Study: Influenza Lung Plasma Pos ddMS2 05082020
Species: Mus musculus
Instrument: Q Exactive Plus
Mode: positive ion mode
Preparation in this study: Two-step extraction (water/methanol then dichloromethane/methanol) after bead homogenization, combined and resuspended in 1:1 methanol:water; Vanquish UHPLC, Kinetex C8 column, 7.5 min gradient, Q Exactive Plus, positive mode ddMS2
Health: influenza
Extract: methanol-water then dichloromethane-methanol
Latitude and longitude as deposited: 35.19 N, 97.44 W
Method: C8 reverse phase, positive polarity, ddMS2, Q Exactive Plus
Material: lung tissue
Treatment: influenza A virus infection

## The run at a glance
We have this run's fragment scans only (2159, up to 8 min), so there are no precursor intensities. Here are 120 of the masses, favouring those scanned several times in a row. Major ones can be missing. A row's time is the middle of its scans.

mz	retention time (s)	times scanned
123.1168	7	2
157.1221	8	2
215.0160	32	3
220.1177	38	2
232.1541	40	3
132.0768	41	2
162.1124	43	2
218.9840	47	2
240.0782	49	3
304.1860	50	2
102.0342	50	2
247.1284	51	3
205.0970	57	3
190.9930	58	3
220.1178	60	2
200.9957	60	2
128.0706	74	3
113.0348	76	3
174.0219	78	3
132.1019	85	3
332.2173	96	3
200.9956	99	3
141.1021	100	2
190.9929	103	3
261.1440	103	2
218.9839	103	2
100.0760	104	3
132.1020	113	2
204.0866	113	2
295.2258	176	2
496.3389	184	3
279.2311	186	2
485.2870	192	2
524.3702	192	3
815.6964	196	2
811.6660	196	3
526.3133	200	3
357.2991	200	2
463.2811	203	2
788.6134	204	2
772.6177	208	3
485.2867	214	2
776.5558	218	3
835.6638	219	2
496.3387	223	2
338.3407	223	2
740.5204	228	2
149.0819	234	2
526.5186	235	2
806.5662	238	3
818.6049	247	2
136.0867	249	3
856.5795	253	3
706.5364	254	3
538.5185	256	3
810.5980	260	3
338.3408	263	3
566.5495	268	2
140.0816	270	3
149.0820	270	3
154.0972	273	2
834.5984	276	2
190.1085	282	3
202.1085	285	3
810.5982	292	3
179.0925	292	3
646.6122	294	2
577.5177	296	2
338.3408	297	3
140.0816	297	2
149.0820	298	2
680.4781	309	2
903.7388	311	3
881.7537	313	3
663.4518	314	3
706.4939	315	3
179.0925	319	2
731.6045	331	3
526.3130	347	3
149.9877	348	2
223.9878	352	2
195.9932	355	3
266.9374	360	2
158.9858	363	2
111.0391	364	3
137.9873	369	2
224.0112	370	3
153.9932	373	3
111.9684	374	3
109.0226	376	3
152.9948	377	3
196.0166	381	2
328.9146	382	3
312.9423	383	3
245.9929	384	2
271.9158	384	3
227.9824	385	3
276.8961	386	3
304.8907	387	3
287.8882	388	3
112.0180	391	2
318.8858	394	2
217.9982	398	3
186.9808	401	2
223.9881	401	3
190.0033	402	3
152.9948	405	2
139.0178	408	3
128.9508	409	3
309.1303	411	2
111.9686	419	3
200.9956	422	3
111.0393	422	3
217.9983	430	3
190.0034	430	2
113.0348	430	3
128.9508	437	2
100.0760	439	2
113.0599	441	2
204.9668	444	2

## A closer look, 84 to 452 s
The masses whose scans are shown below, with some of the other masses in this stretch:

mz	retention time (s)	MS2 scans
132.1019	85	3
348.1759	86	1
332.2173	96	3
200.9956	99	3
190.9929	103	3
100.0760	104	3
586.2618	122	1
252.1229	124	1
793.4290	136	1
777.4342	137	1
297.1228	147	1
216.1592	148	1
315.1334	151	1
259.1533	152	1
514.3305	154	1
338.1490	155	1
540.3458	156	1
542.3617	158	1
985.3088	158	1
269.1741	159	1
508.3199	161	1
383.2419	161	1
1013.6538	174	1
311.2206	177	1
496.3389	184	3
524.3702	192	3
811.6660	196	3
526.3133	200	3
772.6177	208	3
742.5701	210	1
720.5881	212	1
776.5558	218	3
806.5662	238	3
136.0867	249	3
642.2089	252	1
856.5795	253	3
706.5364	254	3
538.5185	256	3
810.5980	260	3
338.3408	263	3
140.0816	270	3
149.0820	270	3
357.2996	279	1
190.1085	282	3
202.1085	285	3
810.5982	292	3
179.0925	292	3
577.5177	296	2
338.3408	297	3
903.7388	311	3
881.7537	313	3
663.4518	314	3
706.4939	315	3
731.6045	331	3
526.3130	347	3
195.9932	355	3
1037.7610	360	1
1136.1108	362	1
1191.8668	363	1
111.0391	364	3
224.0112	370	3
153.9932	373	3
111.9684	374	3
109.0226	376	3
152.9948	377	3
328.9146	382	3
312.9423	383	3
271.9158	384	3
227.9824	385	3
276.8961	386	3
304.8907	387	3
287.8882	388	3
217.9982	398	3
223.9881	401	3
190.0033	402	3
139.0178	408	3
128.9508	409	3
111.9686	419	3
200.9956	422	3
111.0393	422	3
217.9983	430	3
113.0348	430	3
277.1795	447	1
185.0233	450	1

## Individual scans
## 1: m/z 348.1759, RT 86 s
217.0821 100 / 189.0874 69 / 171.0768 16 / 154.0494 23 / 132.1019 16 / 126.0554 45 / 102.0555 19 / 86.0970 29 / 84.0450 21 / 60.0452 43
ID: [M+H]+ of C14H25N3O7; a weak lead is Ser-Glu-Ile, CCC(C)C(NC(=O)C(CCC(=O)O)NC(=O)C(N)CO)C(=O)O or something close to it.
Structure candidates for C14H25N3O7 [M+H]+, most likely first: Ser-Glu-Ile, CCC(C)C(NC(=O)C(CCC(=O)O)NC(=O)C(N)CO)C(=O)O (0.12) | Ser-Glu-Leu, CC(C)CC(NC(=O)C(CCC(=O)O)NC(=O)C(N)CO)C(=O)O (0.12) | other (0.76)
Assigned peaks: 60.0452: C2H6NO+ | 84.0450: C4H6NO+ | 86.0970: C5H12N+ | 102.0555: C4H8NO2+ | 126.0554: C6H8NO2+ | 132.1019: C6H14NO2+ | 171.0768: C7H11N2O3+ | 189.0874: C7H13N2O4+ | 217.0821: C8H13N2O5+

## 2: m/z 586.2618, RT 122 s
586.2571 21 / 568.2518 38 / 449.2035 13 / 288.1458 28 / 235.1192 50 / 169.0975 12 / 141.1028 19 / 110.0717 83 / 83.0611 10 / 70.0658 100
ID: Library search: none. No formula scored well. By mass alone: 141.1028 C7H13N2O+, 110.0717 C5H8N3+, 83.0611 C4H7N2+, 70.0658 C4H8N+. Often a marker: 110.0717 (histidine immonium), 70.0658 (proline immonium); isomers are possible.

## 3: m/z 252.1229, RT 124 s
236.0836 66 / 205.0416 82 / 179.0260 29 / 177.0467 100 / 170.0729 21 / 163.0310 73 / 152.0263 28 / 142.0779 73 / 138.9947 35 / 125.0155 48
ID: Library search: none. No formula scored well.

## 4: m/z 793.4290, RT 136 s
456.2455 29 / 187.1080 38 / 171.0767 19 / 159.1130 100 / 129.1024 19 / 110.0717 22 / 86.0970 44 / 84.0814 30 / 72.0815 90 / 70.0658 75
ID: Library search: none. No formula scored well. By mass alone: 171.0767 C7H11N2O3+, 110.0717 C5H8N3+, 86.0970 C5H12N+, 84.0814 C5H10N+, 72.0815 C4H10N+, 70.0658 C4H8N+. Often a marker: 110.0717 (histidine immonium), 86.0970 (leucine or isoleucine immonium), 84.0814 (lysine or pipecolate immonium); isomers are possible.

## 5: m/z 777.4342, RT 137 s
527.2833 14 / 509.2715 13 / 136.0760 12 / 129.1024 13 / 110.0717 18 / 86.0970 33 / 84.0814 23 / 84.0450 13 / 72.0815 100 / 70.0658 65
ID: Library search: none. No formula scored well. By mass alone: 136.0760 C8H10NO+, 110.0717 C5H8N3+, 86.0970 C5H12N+, 84.0814 C5H10N+, 84.0450 C4H6NO+, 72.0815 C4H10N+, 70.0658 C4H8N+. Often a marker: 110.0717 (histidine immonium), 86.0970 (leucine or isoleucine immonium), 84.0814 (lysine or pipecolate immonium); isomers are possible.

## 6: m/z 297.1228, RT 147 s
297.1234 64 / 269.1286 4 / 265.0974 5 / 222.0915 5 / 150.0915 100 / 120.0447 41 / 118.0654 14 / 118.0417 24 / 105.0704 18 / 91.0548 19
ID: Best ion formula, uncertain: C17H17N2O3+.
Assigned peaks: 91.0548: C7H7+ | 105.0704: C8H9+ | 118.0417: C8H6O+• | 118.0654: C8H8N+ | 120.0447: C7H6NO+ | 150.0915: C9H12NO+ | 222.0915: C15H12NO+ (loss of C2H5NO2) | 265.0974: C16H13N2O2+ (loss of CH4O) | 297.1234: C17H17N2O3+ (precursor)

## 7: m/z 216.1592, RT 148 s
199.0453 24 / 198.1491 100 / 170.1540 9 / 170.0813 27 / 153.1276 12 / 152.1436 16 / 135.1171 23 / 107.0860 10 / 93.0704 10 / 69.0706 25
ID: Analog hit: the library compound | CCCC(C)CC(CN)CC(=O)O | [M+H]+ | delta +27.9949 | +CO. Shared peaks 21, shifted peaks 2. That gives C11H21NO3 ([M+H]+). Treat the relationship as a lead only.
Assigned peaks: 69.0706: C5H9+ | 93.0704: C7H9+ | 107.0860: C8H11+ | 135.1171: C10H15+ | 152.1436: C10H18N+ (loss of CH2O2 + H2O) | 153.1276: C10H17O+ (loss of CH5NO2) | 170.1540: C10H20NO+ (loss of CH2O2) | 198.1491: C11H20NO2+ (loss of H2O)

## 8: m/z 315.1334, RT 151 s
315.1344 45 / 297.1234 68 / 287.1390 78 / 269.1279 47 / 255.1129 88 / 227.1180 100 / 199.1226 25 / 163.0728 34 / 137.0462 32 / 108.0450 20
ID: [M+H]+ of C17H18N2O4; a weak lead is C=CC1=C(C)C(=O)NC1=Cc1[nH]c(C=O)c(CCC(=O)O)c1C or something close to it.

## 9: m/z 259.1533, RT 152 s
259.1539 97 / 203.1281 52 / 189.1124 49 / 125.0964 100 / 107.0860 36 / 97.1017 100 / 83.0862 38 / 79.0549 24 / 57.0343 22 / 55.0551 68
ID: Ion C13H23O5+, likely [M+H]+ of C13H22O5; structure open. Class: Fatty Acyls.
Structure candidates for C13H22O5 [M+H]+, most likely first: COC(=O)CCCCCCCC(=O)OCC1CO1 (in silico) (0.05) | 9-[(3-methyloxiran-2-yl)methoxy]-9-oxononanoic acid, CC1OC1COC(=O)CCCCCCCC(=O)O (0.04) | 10-(oxiran-2-ylmethoxy)-10-oxodecanoic acid, O=C(O)CCCCCCCCC(=O)OCC1CO1 (0.03) | other (0.88)
Assigned peaks: 55.0551: C4H7+ | 57.0343: C3H5O+ | 79.0549: C6H7+ | 83.0862: C6H11+ | 97.1017: C7H13+ | 107.0860: C8H11+ | 125.0964: C8H13O+ | 189.1124: C9H17O4+ (loss of C4H6O) | 203.1281: C10H19O4+ (loss of C3H4O) | 259.1539: C13H23O5+ (precursor)

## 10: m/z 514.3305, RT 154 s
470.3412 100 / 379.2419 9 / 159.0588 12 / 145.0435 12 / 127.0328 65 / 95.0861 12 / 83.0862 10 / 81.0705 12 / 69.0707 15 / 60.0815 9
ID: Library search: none. No formula scored well. By mass alone: 95.0861 C7H11+, 83.0862 C6H11+, 81.0705 C6H9+, 69.0707 C5H9+, 60.0815 C3H10N+.

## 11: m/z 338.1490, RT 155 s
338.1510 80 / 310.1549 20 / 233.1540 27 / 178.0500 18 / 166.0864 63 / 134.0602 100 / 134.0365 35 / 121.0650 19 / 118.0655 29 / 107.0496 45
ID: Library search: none. Tentative formulas, best first: C19H20N3O3+, score 0.84. The first would be C19H19N3O3 as [M+H]+. Assuming C19H20N3O3+: fragment formulas: 178.0500 C9H8NO3+, 166.0864 C9H12NO2+, 134.0602 C8H8NO+, 121.0650 C8H9O+, 118.0655 C8H8N+, 107.0496 C7H7O+.

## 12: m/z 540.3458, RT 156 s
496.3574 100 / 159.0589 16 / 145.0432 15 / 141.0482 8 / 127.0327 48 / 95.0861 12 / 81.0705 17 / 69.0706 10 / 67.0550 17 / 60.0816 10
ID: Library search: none. Tentative formulas, best first: C28H50N3O5S+, score 0.37. By mass alone: 95.0861 C7H11+, 81.0705 C6H9+, 69.0706 C5H9+, 67.0550 C5H7+, 60.0816 C3H10N+.

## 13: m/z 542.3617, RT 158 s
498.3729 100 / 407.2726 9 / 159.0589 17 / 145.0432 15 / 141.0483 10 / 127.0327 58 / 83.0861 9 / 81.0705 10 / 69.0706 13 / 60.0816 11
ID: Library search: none. No formula scored well. By mass alone: 83.0861 C6H11+, 81.0705 C6H9+, 69.0706 C5H9+, 60.0816 C3H10N+.

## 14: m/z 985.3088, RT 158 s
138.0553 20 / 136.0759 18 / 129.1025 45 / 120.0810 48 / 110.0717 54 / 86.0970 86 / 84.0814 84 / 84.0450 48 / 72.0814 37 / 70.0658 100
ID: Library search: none. No formula scored well. By mass alone: 138.0553 C7H8NO2+, 129.1025 C6H13N2O+, 120.0810 C8H10N+, 110.0717 C5H8N3+, 86.0970 C5H12N+, 84.0814 C5H10N+, 84.0450 C4H6NO+, 72.0814 C4H10N+, 70.0658 C4H8N+. Often a marker: 120.0810 (phenylalanine immonium), 110.0717 (histidine immonium), 84.0814 (lysine or pipecolate immonium); isomers are possible.

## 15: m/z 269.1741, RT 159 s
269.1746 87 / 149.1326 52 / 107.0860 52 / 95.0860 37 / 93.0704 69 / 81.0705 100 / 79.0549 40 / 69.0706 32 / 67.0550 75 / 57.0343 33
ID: Composition C15H25O4+; not identified further.
Assigned peaks: 57.0343: C3H5O+ | 67.0550: C5H7+ | 69.0706: C5H9+ | 79.0549: C6H7+ | 81.0705: C6H9+ | 93.0704: C7H9+ | 95.0860: C7H11+ | 107.0860: C8H11+ | 149.1326: C11H17+ | 269.1746: C15H25O4+ (precursor)

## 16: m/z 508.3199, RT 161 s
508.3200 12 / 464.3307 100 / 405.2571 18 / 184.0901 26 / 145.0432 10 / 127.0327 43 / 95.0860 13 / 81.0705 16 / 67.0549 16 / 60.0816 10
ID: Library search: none. Tentative formulas, best first: C27H46N3O4S+, score 0.11. By mass alone: 95.0860 C7H11+, 81.0705 C6H9+, 67.0549 C5H7+, 60.0816 C3H10N+.

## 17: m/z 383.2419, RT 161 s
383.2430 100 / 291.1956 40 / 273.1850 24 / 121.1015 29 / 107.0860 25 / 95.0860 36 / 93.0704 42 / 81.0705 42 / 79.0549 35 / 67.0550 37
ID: Best ion formula, uncertain: C21H35O6+.
Assigned peaks: 67.0550: C5H7+ | 79.0549: C6H7+ | 81.0705: C6H9+ | 93.0704: C7H9+ | 95.0860: C7H11+ | 107.0860: C8H11+ | 121.1015: C9H13+ | 273.1850: C18H25O2+ | 291.1956: C18H27O3+ (loss of C3H8O3) | 383.2430: C21H35O6+ (precursor)

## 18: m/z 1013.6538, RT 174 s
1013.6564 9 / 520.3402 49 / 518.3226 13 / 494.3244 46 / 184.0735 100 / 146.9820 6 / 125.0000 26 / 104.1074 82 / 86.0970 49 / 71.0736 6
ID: Likely the lipid LPC 16:0 (C24H50NO7P, [2M+Na]+). This ion alone may not settle the call.
Assigned peaks: 86.0970: C5H12N+ | 104.1074: C5H14NO+ | 146.9820: C2H5NaO4P+ | 1013.6564: C48H100N2NaO14P2+ (precursor)

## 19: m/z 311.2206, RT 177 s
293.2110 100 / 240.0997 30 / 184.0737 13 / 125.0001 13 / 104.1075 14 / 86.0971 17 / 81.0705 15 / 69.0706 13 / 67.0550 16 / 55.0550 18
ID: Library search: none. No formula scored well. Mass differences fit H2O to 293.2110. By mass alone: 104.1075 C5H14NO+, 86.0971 C5H12N+, 81.0705 C6H9+, 69.0706 C5H9+, 67.0550 C5H7+, 55.0550 C4H7+.

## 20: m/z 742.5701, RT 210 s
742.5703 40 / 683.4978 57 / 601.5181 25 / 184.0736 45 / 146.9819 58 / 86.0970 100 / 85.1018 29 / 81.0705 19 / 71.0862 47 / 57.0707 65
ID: Best ion formula, uncertain: C40H82NNaO7P+.
Assigned peaks: 57.0707: C4H9+ | 71.0862: C5H11+ | 81.0705: C6H9+ | 85.1018: C6H13+ | 86.0970: C5H12N+ | 146.9819: C2H5NaO4P+ | 742.5703: C40H82NNaO7P+ (precursor)

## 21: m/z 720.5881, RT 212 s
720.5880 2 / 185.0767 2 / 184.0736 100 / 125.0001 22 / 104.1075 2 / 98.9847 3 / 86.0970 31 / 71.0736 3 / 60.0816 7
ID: ether phosphatidylcholine; PC O-32:0; C40H82NO7P; [M+H]+.
Assigned peaks: 60.0816: C3H10N+ | 86.0970: C5H12N+ | 125.0001: C2H6O4P+ | 184.0736: C5H15NO4P+ | 720.5880: C40H83NO7P+ (precursor)

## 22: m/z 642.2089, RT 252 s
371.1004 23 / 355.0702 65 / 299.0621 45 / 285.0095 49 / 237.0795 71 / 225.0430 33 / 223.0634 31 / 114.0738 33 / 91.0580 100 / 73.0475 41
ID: Reads as siloxane background ion.

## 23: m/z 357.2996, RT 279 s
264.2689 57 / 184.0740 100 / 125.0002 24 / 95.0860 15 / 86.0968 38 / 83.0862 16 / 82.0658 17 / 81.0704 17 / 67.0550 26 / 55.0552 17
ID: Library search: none. No formula scored well. By mass alone: 95.0860 C7H11+, 86.0968 C5H12N+, 83.0862 C6H11+, 82.0658 C5H8N+, 81.0704 C6H9+, 67.0550 C5H7+.

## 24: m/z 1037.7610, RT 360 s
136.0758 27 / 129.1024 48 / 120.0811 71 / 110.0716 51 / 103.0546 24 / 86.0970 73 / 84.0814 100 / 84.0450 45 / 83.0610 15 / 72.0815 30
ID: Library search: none. No formula scored well. By mass alone: 120.0811 C8H10N+, 110.0716 C5H8N3+, 103.0546 C8H7+, 86.0970 C5H12N+, 84.0814 C5H10N+, 84.0450 C4H6NO+, 83.0610 C4H7N2+, 72.0815 C4H10N+. Often a marker: 120.0811 (phenylalanine immonium), 110.0716 (histidine immonium), 86.0970 (leucine or isoleucine immonium); isomers are possible.

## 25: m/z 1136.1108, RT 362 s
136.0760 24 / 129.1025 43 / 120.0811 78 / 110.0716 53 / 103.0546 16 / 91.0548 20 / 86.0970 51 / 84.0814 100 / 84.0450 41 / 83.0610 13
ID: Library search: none. No formula scored well. By mass alone: 136.0760 C8H10NO+, 129.1025 C6H13N2O+, 120.0811 C8H10N+, 110.0716 C5H8N3+, 103.0546 C8H7+, 91.0548 C7H7+, 86.0970 C5H12N+, 84.0814 C5H10N+, 84.0450 C4H6NO+, 83.0610 C4H7N2+. Often a marker: 136.0760 (tyrosine immonium), 120.0811 (phenylalanine immonium), 110.0716 (histidine immonium); isomers are possible.

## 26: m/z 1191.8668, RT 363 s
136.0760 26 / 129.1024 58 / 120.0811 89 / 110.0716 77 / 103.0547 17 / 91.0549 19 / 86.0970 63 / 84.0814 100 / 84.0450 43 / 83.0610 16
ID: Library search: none. No formula scored well. By mass alone: 136.0760 C8H10NO+, 120.0811 C8H10N+, 110.0716 C5H8N3+, 103.0547 C8H7+, 91.0549 C7H7+, 86.0970 C5H12N+, 84.0814 C5H10N+, 84.0450 C4H6NO+, 83.0610 C4H7N2+. Often a marker: 136.0760 (tyrosine immonium), 120.0811 (phenylalanine immonium), 110.0716 (histidine immonium); isomers are possible.

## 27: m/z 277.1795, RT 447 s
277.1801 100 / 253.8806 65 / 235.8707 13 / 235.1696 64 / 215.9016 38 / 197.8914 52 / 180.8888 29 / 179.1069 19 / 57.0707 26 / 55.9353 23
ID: Best ion formula, uncertain: C17H25O3+.

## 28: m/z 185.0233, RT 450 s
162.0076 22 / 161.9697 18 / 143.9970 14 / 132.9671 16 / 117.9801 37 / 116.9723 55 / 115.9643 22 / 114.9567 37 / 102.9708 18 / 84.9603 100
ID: Reads as inorganic or metal-containing ion.

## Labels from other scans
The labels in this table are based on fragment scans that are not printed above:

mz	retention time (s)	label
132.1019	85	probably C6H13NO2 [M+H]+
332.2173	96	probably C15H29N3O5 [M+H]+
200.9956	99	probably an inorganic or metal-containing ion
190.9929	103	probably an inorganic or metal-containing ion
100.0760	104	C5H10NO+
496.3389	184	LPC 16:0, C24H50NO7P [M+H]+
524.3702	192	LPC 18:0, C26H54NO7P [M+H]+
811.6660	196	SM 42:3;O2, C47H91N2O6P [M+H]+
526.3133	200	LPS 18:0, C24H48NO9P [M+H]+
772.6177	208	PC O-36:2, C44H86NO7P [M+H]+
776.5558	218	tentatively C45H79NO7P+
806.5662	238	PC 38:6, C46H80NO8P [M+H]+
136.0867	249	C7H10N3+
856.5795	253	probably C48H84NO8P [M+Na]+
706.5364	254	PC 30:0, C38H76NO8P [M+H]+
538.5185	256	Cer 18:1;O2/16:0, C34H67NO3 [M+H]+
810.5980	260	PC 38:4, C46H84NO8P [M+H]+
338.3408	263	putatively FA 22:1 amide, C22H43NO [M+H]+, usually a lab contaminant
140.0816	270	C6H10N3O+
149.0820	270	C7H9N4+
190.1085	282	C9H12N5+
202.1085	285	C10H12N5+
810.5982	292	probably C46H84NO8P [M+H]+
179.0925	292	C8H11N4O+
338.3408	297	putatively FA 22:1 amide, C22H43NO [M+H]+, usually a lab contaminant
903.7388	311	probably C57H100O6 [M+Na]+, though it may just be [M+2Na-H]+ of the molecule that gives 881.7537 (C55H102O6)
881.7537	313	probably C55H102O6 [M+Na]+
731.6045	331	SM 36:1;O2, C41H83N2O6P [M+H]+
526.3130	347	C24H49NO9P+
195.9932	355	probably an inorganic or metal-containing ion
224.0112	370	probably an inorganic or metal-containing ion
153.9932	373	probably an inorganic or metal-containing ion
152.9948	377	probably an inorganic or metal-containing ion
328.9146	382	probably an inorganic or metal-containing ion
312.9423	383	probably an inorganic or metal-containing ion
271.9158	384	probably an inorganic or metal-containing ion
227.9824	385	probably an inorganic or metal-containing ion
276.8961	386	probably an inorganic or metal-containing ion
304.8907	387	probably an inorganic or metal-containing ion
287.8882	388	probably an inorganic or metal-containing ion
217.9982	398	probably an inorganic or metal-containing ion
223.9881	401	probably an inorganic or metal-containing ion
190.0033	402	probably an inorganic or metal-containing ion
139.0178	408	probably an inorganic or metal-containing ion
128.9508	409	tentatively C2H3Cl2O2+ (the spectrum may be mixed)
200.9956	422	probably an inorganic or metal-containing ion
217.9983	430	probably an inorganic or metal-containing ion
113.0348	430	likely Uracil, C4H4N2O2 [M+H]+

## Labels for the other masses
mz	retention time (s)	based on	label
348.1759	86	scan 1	tentatively Ser-Glu-Ile or an isomer, C14H25N3O7 [M+H]+
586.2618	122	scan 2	unassigned
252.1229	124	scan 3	unassigned
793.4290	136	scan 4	unassigned
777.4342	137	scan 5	unassigned
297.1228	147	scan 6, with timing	probably [M+H-H2O]+ of the molecule that gives 315.1334 (C17H18N2O4)
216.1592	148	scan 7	probably C11H21NO3 [M+H]+
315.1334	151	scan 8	tentatively C=CC1=C(C)C(=O)NC1=Cc1[nH]c(C=O)c(CCC(=O)O)c1C or an isomer, C17H18N2O4 [M+H]+
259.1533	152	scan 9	probably C13H22O5 [M+H]+
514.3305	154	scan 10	unassigned
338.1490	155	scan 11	unassigned
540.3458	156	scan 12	unassigned
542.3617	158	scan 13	unassigned
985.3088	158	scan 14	unassigned
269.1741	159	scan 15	C15H25O4+
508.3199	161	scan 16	unassigned
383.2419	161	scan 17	tentatively C21H35O6+
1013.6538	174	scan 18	likely LPC 16:0, C24H50NO7P [2M+Na]+
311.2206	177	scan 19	unassigned
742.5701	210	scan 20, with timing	probably [M+Na]+ of the molecule that gives 720.5881 (PC O-32:0)
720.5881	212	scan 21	PC O-32:0, C40H82NO7P [M+H]+
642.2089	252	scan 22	probably a siloxane background ion
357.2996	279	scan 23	unassigned
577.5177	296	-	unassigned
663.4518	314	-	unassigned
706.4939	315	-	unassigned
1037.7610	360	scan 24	unassigned
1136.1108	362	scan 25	unassigned
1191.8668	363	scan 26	unassigned
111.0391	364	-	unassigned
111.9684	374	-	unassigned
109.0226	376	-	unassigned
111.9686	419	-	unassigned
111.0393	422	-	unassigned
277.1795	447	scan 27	tentatively C17H25O3+
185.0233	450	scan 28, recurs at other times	probably an inorganic or metal-containing ion (perhaps background, or a peak's tail)

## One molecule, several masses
- At 151 s, 2 masses probably come from one molecule, tentatively C=CC1=C(C)C(=O)NC1=Cc1[nH]c(C=O)c(CCC(=O)O)c1C or an isomer (C17H18N2O4): 315.1334 [M+H]+ and 297.1228 [M+H-H2O]+.
- At 212 s, 2 masses probably come from one molecule, PC O-32:0 (C40H82NO7P): 720.5881 [M+H]+ and 742.5701 [M+Na]+.